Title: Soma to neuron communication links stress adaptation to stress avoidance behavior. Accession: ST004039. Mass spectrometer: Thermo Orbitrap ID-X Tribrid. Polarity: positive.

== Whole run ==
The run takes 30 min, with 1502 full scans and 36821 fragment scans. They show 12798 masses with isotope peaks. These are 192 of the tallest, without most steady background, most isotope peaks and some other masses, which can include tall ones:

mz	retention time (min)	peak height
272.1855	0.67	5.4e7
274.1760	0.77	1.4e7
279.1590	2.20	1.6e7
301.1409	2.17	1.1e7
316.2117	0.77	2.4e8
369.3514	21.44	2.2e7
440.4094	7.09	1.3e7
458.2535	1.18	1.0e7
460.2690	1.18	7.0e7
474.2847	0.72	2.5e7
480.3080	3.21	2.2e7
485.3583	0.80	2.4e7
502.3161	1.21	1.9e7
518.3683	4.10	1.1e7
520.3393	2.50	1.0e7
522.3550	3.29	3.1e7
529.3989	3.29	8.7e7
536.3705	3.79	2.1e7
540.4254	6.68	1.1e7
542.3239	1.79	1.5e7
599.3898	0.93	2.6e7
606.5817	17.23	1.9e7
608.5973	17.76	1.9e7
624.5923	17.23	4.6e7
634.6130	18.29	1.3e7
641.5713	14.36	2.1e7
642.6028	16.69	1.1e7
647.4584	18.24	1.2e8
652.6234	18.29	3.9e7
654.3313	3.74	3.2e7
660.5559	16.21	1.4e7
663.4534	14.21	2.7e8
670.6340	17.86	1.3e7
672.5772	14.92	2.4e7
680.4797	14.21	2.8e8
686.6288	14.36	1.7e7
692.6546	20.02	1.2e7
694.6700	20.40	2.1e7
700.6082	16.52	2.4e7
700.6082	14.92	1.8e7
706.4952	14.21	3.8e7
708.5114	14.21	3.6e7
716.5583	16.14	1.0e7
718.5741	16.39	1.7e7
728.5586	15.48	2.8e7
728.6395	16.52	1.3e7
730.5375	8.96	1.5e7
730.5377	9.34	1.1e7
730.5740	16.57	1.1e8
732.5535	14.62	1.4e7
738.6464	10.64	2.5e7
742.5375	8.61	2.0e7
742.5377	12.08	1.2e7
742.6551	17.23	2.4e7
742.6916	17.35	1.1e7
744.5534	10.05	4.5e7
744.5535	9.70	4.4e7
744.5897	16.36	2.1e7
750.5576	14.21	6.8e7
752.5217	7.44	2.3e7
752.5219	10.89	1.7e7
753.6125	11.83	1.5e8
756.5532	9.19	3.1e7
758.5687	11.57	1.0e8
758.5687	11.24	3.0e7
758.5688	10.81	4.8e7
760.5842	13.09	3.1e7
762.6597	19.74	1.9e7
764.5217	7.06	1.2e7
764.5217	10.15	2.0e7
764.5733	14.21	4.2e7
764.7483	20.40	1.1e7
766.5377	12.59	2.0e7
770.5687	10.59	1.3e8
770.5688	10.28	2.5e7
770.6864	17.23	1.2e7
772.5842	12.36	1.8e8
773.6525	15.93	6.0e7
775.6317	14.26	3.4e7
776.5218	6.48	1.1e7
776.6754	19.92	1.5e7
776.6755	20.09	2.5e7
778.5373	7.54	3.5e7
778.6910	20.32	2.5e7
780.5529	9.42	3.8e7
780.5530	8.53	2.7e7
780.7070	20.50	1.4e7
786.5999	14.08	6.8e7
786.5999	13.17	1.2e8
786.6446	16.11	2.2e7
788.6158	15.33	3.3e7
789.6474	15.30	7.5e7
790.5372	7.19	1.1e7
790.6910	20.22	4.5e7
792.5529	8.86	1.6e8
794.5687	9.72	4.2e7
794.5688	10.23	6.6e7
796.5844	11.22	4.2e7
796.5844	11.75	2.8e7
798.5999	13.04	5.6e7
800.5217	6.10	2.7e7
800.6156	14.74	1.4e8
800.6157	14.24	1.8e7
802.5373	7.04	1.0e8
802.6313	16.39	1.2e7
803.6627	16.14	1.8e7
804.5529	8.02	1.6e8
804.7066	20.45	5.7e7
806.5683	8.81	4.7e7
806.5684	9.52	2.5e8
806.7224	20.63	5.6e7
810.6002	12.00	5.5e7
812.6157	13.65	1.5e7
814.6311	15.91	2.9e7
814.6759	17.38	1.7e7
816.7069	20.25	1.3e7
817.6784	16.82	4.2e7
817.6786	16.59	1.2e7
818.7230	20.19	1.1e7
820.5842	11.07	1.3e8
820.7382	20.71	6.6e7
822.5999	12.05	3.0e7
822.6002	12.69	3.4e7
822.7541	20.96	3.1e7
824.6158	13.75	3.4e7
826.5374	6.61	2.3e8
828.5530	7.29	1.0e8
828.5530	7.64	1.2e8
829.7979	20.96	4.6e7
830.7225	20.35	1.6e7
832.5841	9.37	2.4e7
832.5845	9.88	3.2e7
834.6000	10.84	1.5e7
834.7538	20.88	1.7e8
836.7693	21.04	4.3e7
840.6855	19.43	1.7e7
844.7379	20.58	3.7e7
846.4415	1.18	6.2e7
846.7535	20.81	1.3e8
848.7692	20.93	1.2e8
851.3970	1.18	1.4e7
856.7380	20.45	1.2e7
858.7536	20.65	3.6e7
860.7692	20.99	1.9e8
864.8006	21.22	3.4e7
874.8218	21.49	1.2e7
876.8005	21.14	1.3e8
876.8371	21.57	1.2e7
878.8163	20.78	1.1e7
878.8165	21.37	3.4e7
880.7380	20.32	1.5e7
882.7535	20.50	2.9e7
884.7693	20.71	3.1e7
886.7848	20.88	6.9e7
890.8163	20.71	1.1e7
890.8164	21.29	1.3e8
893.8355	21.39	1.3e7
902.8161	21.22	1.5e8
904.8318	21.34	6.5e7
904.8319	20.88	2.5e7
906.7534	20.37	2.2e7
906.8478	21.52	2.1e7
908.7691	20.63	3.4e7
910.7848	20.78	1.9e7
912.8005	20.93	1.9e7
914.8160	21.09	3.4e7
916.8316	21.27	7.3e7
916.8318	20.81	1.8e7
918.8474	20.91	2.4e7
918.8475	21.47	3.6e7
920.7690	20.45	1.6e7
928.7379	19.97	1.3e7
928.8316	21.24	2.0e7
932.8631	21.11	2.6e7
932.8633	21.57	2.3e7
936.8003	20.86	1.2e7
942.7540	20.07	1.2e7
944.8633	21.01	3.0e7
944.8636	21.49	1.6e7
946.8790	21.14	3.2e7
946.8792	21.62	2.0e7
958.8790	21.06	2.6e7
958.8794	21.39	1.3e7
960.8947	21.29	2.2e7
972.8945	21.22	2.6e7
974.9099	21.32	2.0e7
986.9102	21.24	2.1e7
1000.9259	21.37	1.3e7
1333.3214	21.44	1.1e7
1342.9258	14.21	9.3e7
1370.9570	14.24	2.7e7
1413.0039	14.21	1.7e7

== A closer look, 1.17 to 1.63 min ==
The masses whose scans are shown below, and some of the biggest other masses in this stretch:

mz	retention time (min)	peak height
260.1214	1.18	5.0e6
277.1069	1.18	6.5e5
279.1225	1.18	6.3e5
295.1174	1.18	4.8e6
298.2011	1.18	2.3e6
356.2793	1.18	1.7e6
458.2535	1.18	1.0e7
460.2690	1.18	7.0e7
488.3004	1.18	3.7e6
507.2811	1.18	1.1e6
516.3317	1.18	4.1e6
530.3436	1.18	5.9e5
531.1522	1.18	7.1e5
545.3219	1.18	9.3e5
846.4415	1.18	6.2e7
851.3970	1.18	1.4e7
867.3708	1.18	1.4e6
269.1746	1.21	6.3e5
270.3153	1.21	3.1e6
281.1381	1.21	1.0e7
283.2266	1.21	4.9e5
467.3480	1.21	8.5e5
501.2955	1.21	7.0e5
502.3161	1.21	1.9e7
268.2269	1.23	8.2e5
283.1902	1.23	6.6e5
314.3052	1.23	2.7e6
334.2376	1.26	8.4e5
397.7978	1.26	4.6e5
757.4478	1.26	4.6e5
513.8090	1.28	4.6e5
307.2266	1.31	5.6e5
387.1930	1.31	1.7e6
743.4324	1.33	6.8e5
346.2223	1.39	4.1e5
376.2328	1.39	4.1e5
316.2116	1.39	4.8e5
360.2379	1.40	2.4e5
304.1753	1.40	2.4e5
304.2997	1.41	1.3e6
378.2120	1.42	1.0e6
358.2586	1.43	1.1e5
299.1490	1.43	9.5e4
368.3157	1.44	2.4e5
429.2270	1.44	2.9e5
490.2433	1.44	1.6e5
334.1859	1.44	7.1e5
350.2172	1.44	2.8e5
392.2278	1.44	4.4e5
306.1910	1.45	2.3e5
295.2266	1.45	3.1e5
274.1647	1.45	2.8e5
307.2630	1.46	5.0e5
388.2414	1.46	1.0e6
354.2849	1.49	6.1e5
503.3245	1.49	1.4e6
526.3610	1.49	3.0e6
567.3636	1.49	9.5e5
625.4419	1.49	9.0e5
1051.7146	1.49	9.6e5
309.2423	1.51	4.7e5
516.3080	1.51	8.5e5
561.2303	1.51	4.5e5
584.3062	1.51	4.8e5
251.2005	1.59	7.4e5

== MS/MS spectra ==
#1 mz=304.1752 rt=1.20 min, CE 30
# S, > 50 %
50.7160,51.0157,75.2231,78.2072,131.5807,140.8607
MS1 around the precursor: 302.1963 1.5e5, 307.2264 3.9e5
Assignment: Ion formula probably C14H26NO6+. This scan alone may not settle the call. Some main peaks are unassigned, so the spectrum may be mixed.

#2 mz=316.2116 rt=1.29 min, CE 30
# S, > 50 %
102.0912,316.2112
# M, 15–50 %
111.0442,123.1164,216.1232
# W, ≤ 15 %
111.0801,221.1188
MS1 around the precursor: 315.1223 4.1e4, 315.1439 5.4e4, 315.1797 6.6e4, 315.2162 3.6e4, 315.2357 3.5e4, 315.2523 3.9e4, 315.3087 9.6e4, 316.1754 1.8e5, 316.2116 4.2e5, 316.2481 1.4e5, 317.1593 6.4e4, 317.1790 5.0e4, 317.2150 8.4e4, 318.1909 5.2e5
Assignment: [M+H]+ of C16H29NO5; best candidate, uncertain: COC(=O)CCC(=O)OCCN1C(C)(C)CC(O)CC1(C)C. Estimated probability 0.63.
Peaks: m/z 102.0912 C5H12NO+ | m/z 111.0442 C6H7O2+ | m/z 111.0801 C7H11O+ | m/z 123.1164 C9H15+ | m/z 216.1232 C10H18NO4+ | m/z 316.2112 C16H30NO5+ (precursor)
Structure candidates for C16H29NO5 [M+H]+, most likely first: 63% COC(=O)CCC(=O)OCCN1C(C)(C)CC(O)CC1(C)C | 37% not listed

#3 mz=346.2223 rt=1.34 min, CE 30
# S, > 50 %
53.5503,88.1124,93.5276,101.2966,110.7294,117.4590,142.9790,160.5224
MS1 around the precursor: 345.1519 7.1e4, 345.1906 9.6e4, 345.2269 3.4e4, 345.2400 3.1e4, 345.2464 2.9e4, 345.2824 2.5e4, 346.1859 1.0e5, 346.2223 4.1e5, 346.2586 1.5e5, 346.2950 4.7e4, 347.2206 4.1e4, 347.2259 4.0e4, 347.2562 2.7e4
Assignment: Ion formula probably C17H32NO6+. This scan alone may not settle the call. Some main peaks are unassigned, so the spectrum may be mixed.

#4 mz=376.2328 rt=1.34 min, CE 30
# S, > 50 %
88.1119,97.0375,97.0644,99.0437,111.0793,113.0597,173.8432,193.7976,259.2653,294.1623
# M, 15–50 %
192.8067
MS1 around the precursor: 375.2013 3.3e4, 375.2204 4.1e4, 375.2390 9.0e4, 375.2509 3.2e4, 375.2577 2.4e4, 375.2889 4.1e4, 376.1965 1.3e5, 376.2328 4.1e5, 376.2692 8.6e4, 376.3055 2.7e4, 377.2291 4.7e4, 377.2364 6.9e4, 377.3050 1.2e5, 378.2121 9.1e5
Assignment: Ion formula probably C18H34NO7+. This scan alone may not settle the call. Estimated probability 0.86.
Peaks: m/z 88.1119 C5H14N+ | m/z 97.0644 C6H9O+ | m/z 99.0437 C5H7O2+ | m/z 111.0793 C7H11O+ | m/z 113.0597 C6H9O2+

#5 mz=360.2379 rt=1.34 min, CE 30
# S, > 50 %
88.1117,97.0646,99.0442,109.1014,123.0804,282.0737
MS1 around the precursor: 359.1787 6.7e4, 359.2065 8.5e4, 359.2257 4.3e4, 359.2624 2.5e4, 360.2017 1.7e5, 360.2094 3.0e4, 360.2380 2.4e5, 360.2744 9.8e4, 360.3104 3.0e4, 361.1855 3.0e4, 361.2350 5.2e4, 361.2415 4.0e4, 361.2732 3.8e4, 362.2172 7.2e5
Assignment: Ion formula C18H34NO6+; adduct and structure open. This ion alone may not settle the call. Estimated probability 0.95.
Peaks: m/z 88.1117 C5H14N+ | m/z 97.0646 C6H9O+ | m/z 99.0442 C5H7O2+ | m/z 109.1014 C8H13+ | m/z 123.0804 C8H11O+

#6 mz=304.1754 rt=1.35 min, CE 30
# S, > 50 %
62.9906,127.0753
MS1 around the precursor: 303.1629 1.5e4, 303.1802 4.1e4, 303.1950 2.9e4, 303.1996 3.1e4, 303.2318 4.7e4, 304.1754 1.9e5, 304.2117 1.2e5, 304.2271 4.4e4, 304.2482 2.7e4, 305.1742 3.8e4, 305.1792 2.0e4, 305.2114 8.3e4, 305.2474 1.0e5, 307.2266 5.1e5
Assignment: Ion formula probably C14H26NO6+. This scan alone may not settle the call. Estimated probability 0.83. The spectrum may be mixed.
Peaks: m/z 127.0753 C7H11O2+

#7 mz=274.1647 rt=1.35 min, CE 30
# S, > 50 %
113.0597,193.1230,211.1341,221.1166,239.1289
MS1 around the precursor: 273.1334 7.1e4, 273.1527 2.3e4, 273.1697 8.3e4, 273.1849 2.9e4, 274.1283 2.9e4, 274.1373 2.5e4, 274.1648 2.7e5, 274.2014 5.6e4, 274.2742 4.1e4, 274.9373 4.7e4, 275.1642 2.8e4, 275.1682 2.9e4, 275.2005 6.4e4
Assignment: Ion formula probably C13H24NO5+.

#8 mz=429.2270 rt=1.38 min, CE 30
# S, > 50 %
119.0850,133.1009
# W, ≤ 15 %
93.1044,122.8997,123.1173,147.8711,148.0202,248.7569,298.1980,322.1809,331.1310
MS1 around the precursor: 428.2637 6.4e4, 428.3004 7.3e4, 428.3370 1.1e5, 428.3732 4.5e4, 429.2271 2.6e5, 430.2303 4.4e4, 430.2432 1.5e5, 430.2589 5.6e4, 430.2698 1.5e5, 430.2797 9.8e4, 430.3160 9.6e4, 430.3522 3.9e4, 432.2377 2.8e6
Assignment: Ion formula probably C25H33O6+. Estimated probability 0.66.
Peaks: m/z 119.0850 C9H11+ | m/z 123.1173 C9H15+ | m/z 133.1009 C10H13+

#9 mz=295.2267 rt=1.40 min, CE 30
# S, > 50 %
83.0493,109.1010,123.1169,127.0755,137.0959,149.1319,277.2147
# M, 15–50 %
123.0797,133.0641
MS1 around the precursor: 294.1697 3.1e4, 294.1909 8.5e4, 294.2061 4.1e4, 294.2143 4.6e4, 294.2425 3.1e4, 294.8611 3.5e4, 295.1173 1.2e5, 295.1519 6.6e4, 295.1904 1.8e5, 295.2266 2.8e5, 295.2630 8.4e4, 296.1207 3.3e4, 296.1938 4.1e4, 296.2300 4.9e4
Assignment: Ion formula C18H31O3+; adduct and structure open. Estimated probability 0.98.
Peaks: m/z 83.0493 C5H7O+ | m/z 109.1010 C8H13+ | m/z 123.0797 C8H11O+ | m/z 123.1169 C9H15+ | m/z 127.0755 C7H11O2+ | m/z 133.0641 C9H9O+ | m/z 137.0959 C9H13O+ | m/z 149.1319 C11H17+ | m/z 277.2147 C18H29O2+ loss of H2O

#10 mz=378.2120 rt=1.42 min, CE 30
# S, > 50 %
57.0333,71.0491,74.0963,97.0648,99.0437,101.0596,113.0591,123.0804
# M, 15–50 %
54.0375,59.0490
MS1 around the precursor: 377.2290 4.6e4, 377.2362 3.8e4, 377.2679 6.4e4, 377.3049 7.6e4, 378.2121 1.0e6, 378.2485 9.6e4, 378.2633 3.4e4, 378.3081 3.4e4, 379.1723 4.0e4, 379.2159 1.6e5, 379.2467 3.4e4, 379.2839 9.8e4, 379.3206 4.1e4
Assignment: Ion formula C17H32NO8+; adduct and structure open. Estimated probability 0.98.
Peaks: m/z 57.0333 C3H5O+ | m/z 59.0490 C3H7O+ | m/z 71.0491 C4H7O+ | m/z 97.0648 C6H9O+ | m/z 99.0437 C5H7O2+ | m/z 101.0596 C5H9O2+ | m/z 113.0591 C6H9O2+ | m/z 123.0804 C8H11O+

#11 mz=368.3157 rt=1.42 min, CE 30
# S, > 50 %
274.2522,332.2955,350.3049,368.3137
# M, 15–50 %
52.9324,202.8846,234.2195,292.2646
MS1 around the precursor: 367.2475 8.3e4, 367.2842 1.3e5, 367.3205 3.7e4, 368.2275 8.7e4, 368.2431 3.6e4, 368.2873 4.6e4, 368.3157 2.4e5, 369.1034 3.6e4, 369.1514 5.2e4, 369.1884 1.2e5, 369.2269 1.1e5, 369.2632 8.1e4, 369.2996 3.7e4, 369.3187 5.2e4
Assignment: Ion formula probably C22H42NO3+. The spectrum may be mixed.

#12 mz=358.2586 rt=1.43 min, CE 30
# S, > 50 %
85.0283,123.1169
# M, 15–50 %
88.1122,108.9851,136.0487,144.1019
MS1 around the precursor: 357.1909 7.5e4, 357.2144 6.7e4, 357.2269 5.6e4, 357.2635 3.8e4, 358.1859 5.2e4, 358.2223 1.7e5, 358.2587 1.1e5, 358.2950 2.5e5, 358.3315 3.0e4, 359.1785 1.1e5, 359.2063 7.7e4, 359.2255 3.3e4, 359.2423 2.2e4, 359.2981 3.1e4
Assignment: Ion formula probably C19H36NO5+. Estimated probability 0.61. The spectrum may be mixed.
Peaks: m/z 85.0283 C4H5O2+ | m/z 88.1122 C5H14N+ | m/z 123.1169 C9H15+ | m/z 144.1019 C7H14NO2+

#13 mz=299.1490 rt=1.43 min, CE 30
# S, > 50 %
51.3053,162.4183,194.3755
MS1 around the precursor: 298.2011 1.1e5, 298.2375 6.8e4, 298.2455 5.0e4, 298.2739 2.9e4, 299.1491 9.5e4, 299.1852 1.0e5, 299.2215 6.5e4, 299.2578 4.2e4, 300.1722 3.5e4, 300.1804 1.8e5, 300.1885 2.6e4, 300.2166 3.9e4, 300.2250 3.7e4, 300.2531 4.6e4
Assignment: Ion formula probably C15H23O6+. This ion alone may not settle the call. Some main peaks are unassigned, so the spectrum may be mixed. The spectrum may be mixed.

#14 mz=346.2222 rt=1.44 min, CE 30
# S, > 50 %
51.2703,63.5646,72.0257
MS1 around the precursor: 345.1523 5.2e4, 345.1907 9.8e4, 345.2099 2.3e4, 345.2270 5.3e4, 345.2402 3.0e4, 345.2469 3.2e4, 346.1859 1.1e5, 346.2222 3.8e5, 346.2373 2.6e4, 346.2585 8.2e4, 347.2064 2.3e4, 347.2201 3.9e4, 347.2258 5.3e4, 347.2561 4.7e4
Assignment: Ion formula probably C17H32NO6+. This scan alone may not settle the call. Some main peaks are unassigned, so the spectrum may be mixed.

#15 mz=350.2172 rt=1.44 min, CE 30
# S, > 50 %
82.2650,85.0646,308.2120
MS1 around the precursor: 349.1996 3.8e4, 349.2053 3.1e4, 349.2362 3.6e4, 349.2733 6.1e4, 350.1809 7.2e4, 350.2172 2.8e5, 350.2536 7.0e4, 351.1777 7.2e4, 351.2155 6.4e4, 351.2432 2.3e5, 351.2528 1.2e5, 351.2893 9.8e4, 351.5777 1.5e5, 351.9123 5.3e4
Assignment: Ion formula probably C16H32NO7+. This scan alone may not settle the call. Some main peaks are unassigned, so the spectrum may be mixed.

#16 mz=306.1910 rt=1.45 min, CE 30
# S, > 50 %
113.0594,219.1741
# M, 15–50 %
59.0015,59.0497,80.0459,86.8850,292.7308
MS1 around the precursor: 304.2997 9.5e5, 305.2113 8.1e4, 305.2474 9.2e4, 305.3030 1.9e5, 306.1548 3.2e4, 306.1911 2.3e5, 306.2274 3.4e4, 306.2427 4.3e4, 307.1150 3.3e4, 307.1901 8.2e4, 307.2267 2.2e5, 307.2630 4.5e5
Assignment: Ion formula probably C14H28NO6+. This scan alone may not settle the call.

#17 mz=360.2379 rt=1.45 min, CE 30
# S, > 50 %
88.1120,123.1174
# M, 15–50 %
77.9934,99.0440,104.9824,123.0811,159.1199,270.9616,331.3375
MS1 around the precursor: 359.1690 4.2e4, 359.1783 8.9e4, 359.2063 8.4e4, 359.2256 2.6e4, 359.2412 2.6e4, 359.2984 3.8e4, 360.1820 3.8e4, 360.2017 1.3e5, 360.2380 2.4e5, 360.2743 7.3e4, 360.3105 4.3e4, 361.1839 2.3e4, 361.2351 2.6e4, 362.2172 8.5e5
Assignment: Ion formula probably C18H34NO6+. This scan alone may not settle the call. Estimated probability 0.80. The spectrum may be mixed.
Peaks: m/z 88.1120 C5H14N+ | m/z 99.0440 C5H7O2+ | m/z 104.9824 C2HO5+ | m/z 123.0811 C8H11O+ | m/z 123.1174 C9H15+

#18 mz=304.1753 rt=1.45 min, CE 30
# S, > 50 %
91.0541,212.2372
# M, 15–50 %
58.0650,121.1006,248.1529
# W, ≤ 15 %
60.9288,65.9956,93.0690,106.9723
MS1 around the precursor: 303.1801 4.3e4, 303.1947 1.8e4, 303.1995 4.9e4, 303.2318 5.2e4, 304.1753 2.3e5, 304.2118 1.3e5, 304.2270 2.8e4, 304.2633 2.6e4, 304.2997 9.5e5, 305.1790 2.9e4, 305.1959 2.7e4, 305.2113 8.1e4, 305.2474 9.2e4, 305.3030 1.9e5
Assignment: Ion formula probably C14H26NO6+. This scan alone may not settle the call. The spectrum may be mixed.

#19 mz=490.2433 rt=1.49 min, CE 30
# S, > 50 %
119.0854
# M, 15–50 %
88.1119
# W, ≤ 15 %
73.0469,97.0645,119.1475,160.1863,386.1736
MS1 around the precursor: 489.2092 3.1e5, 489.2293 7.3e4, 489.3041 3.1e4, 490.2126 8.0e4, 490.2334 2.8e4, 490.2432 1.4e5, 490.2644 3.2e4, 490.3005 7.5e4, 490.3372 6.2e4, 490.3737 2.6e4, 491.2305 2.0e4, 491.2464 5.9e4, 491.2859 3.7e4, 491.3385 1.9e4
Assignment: Candidate ion formulas, none certain: C26H36NO8+, score 0.78. Under C26H36NO8+: assigned product ions: 386.1736 C25H24NO3+, 119.0854 C9H11+, 97.0645 C6H9O+. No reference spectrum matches. The spectrum may be mixed.

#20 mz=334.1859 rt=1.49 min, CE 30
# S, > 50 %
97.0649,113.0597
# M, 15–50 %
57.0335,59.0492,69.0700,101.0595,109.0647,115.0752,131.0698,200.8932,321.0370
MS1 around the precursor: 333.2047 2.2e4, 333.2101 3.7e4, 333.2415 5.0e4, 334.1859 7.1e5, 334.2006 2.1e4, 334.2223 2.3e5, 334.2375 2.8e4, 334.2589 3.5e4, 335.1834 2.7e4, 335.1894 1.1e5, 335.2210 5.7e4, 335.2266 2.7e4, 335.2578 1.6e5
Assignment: Ion formula C15H28NO7+; adduct and structure open. Estimated probability 0.97.
Peaks: m/z 57.0335 C3H5O+ | m/z 59.0492 C3H7O+ | m/z 69.0700 C5H9+ | m/z 97.0649 C6H9O+ | m/z 101.0595 C5H9O2+ | m/z 109.0647 C7H9O+ | m/z 113.0597 C6H9O2+ | m/z 115.0752 C6H11O2+ | m/z 131.0698 C6H11O3+

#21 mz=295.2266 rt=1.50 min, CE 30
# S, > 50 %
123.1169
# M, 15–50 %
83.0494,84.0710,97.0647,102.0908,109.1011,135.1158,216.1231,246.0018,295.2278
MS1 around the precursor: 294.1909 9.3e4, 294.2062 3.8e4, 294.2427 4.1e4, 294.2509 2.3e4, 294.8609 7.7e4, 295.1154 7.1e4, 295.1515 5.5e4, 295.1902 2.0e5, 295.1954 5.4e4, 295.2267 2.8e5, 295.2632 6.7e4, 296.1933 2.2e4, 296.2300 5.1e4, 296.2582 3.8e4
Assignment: Ion formula C18H31O3+; adduct and structure open. Estimated probability 0.93.
Peaks: m/z 83.0494 C5H7O+ | m/z 97.0647 C6H9O+ | m/z 109.1011 C8H13+ | m/z 123.1169 C9H15+ | m/z 135.1158 C10H15+ | m/z 295.2278 C18H31O3+ (precursor)

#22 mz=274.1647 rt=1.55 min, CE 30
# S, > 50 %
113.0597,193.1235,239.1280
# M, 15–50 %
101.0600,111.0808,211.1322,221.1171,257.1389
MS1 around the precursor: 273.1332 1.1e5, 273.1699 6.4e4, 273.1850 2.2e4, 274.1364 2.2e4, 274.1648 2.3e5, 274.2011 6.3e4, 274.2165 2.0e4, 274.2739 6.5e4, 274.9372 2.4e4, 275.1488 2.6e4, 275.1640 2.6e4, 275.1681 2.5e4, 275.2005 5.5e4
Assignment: C13H24NO5+; most likely C13H20O5 as [M+NH4]+. No structure assigned. Estimated probability 0.96.
Peaks: m/z 101.0600 C5H9O2+ | m/z 111.0808 C7H11O+ | m/z 113.0597 C6H9O2+ | m/z 211.1322 C12H19O3+ loss of CH5NO2 | m/z 221.1171 C13H17O3+ loss of 2 H2O + NH3 | m/z 239.1280 C13H19O4+ loss of H2O + NH3
Structure candidates for C13H20O5 [M+NH4]+, most likely first: 20% CC1CC(C)(C2OC(=O)C(C)C(O)C2C)OC1=O | 8% CC(=O)C1(C)CC2(O)CC(C)(C(C)=O)OC2(C)O1 | 72% not listed

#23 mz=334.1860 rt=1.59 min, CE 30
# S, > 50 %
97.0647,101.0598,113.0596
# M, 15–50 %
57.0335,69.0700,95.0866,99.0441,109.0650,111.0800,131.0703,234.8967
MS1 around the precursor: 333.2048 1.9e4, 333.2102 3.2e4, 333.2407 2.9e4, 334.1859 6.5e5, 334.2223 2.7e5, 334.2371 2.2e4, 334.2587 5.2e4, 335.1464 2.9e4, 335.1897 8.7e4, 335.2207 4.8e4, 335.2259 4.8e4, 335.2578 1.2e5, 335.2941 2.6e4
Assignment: Ion formula C15H28NO7+; adduct and structure open. Estimated probability 0.97.
Peaks: m/z 57.0335 C3H5O+ | m/z 69.0700 C5H9+ | m/z 97.0647 C6H9O+ | m/z 99.0441 C5H7O2+ | m/z 101.0598 C5H9O2+ | m/z 109.0650 C7H9O+ | m/z 111.0800 C7H11O+ | m/z 113.0596 C6H9O2+ | m/z 131.0703 C6H11O3+

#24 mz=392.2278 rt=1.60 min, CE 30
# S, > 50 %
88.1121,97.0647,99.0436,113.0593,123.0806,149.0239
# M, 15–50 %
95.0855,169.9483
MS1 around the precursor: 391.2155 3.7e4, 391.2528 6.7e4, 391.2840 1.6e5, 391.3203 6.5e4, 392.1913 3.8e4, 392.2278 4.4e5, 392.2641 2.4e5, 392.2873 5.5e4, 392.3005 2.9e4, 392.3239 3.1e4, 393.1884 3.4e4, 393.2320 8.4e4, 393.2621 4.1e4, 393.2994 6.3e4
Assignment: Ion formula probably C18H34NO8+. Estimated probability 0.69.
Peaks: m/z 95.0855 C7H11+ | m/z 97.0647 C6H9O+ | m/z 99.0436 C5H7O2+ | m/z 113.0593 C6H9O2+ | m/z 123.0806 C8H11O+ | m/z 149.0239 C8H5O3+

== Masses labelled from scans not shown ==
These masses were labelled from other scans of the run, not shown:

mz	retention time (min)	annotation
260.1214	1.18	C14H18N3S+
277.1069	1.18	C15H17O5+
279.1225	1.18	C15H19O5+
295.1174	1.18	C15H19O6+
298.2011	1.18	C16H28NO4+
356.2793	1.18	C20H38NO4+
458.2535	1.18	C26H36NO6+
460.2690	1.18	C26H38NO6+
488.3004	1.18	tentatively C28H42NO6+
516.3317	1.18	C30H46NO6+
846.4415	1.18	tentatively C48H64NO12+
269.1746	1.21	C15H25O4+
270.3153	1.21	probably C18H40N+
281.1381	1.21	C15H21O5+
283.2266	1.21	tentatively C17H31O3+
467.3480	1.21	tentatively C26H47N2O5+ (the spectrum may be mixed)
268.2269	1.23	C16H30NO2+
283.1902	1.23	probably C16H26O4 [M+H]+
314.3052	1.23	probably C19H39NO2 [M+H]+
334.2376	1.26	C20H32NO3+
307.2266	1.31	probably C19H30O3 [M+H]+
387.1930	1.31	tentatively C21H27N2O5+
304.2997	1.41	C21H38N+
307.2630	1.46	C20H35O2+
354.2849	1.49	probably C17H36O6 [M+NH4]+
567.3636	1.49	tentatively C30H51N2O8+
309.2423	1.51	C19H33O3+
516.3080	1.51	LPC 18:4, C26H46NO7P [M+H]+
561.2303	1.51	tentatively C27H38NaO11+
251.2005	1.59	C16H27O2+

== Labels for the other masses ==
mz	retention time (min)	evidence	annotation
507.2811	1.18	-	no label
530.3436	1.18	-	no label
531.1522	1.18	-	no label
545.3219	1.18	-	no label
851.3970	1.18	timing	probably [M+Na]+ of the molecule that gives 846.4415 (tentatively C48H60O12)
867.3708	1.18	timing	probably [M+K]+ of the molecule that gives 846.4415 (tentatively C48H60O12)
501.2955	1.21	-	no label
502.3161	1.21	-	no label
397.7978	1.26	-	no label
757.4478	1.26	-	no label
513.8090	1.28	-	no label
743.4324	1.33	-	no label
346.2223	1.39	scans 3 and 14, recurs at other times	tentatively C17H32NO6+ (the spectrum may be mixed) (perhaps background, or a peak's tail)
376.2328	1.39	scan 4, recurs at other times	tentatively C18H34NO7+ (perhaps background, or a peak's tail)
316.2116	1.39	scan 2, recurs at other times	tentatively COC(=O)CCC(=O)OCCN1C(C)(C)CC(O)CC1(C)C, C16H29NO5 [M+H]+, usually a lab contaminant (perhaps background, or a peak's tail)
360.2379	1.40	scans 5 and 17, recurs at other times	probably C18H34NO6+ (perhaps background, or a peak's tail)
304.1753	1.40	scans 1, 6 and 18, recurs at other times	tentatively C14H26NO6+ (the spectrum may be mixed) (perhaps background, or a peak's tail)
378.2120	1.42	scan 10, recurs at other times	C17H32NO8+ (perhaps background, or a peak's tail)
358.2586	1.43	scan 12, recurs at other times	tentatively C19H36NO5+ (the spectrum may be mixed) (perhaps background, or a peak's tail)
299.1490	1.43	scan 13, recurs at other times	tentatively C15H23O6+ (the spectrum may be mixed) (perhaps background, or a peak's tail)
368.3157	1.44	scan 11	tentatively C22H42NO3+ (the spectrum may be mixed)
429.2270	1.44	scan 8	tentatively C25H33O6+
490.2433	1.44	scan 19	no label
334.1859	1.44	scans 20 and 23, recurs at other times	C15H28NO7+ (perhaps background, or a peak's tail)
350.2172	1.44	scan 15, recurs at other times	tentatively C16H32NO7+ (the spectrum may be mixed) (perhaps background, or a peak's tail)
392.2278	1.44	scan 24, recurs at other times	tentatively C18H34NO8+ (perhaps background, or a peak's tail)
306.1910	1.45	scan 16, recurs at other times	tentatively C14H28NO6+ (perhaps background, or a peak's tail)
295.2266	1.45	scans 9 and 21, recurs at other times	C18H31O3+ (perhaps background, or a peak's tail)
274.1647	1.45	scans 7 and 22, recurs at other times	probably C13H20O5 [M+NH4]+ (perhaps background, or a peak's tail)
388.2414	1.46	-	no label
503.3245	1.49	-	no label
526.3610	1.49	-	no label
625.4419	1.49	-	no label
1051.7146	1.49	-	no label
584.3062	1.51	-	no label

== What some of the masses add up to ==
- At 1.18 min, 3 masses probably come from one molecule, C48H60O12: 846.4415 [M+NH4]+, 851.3970 [M+Na]+ and 867.3708 [M+K]+.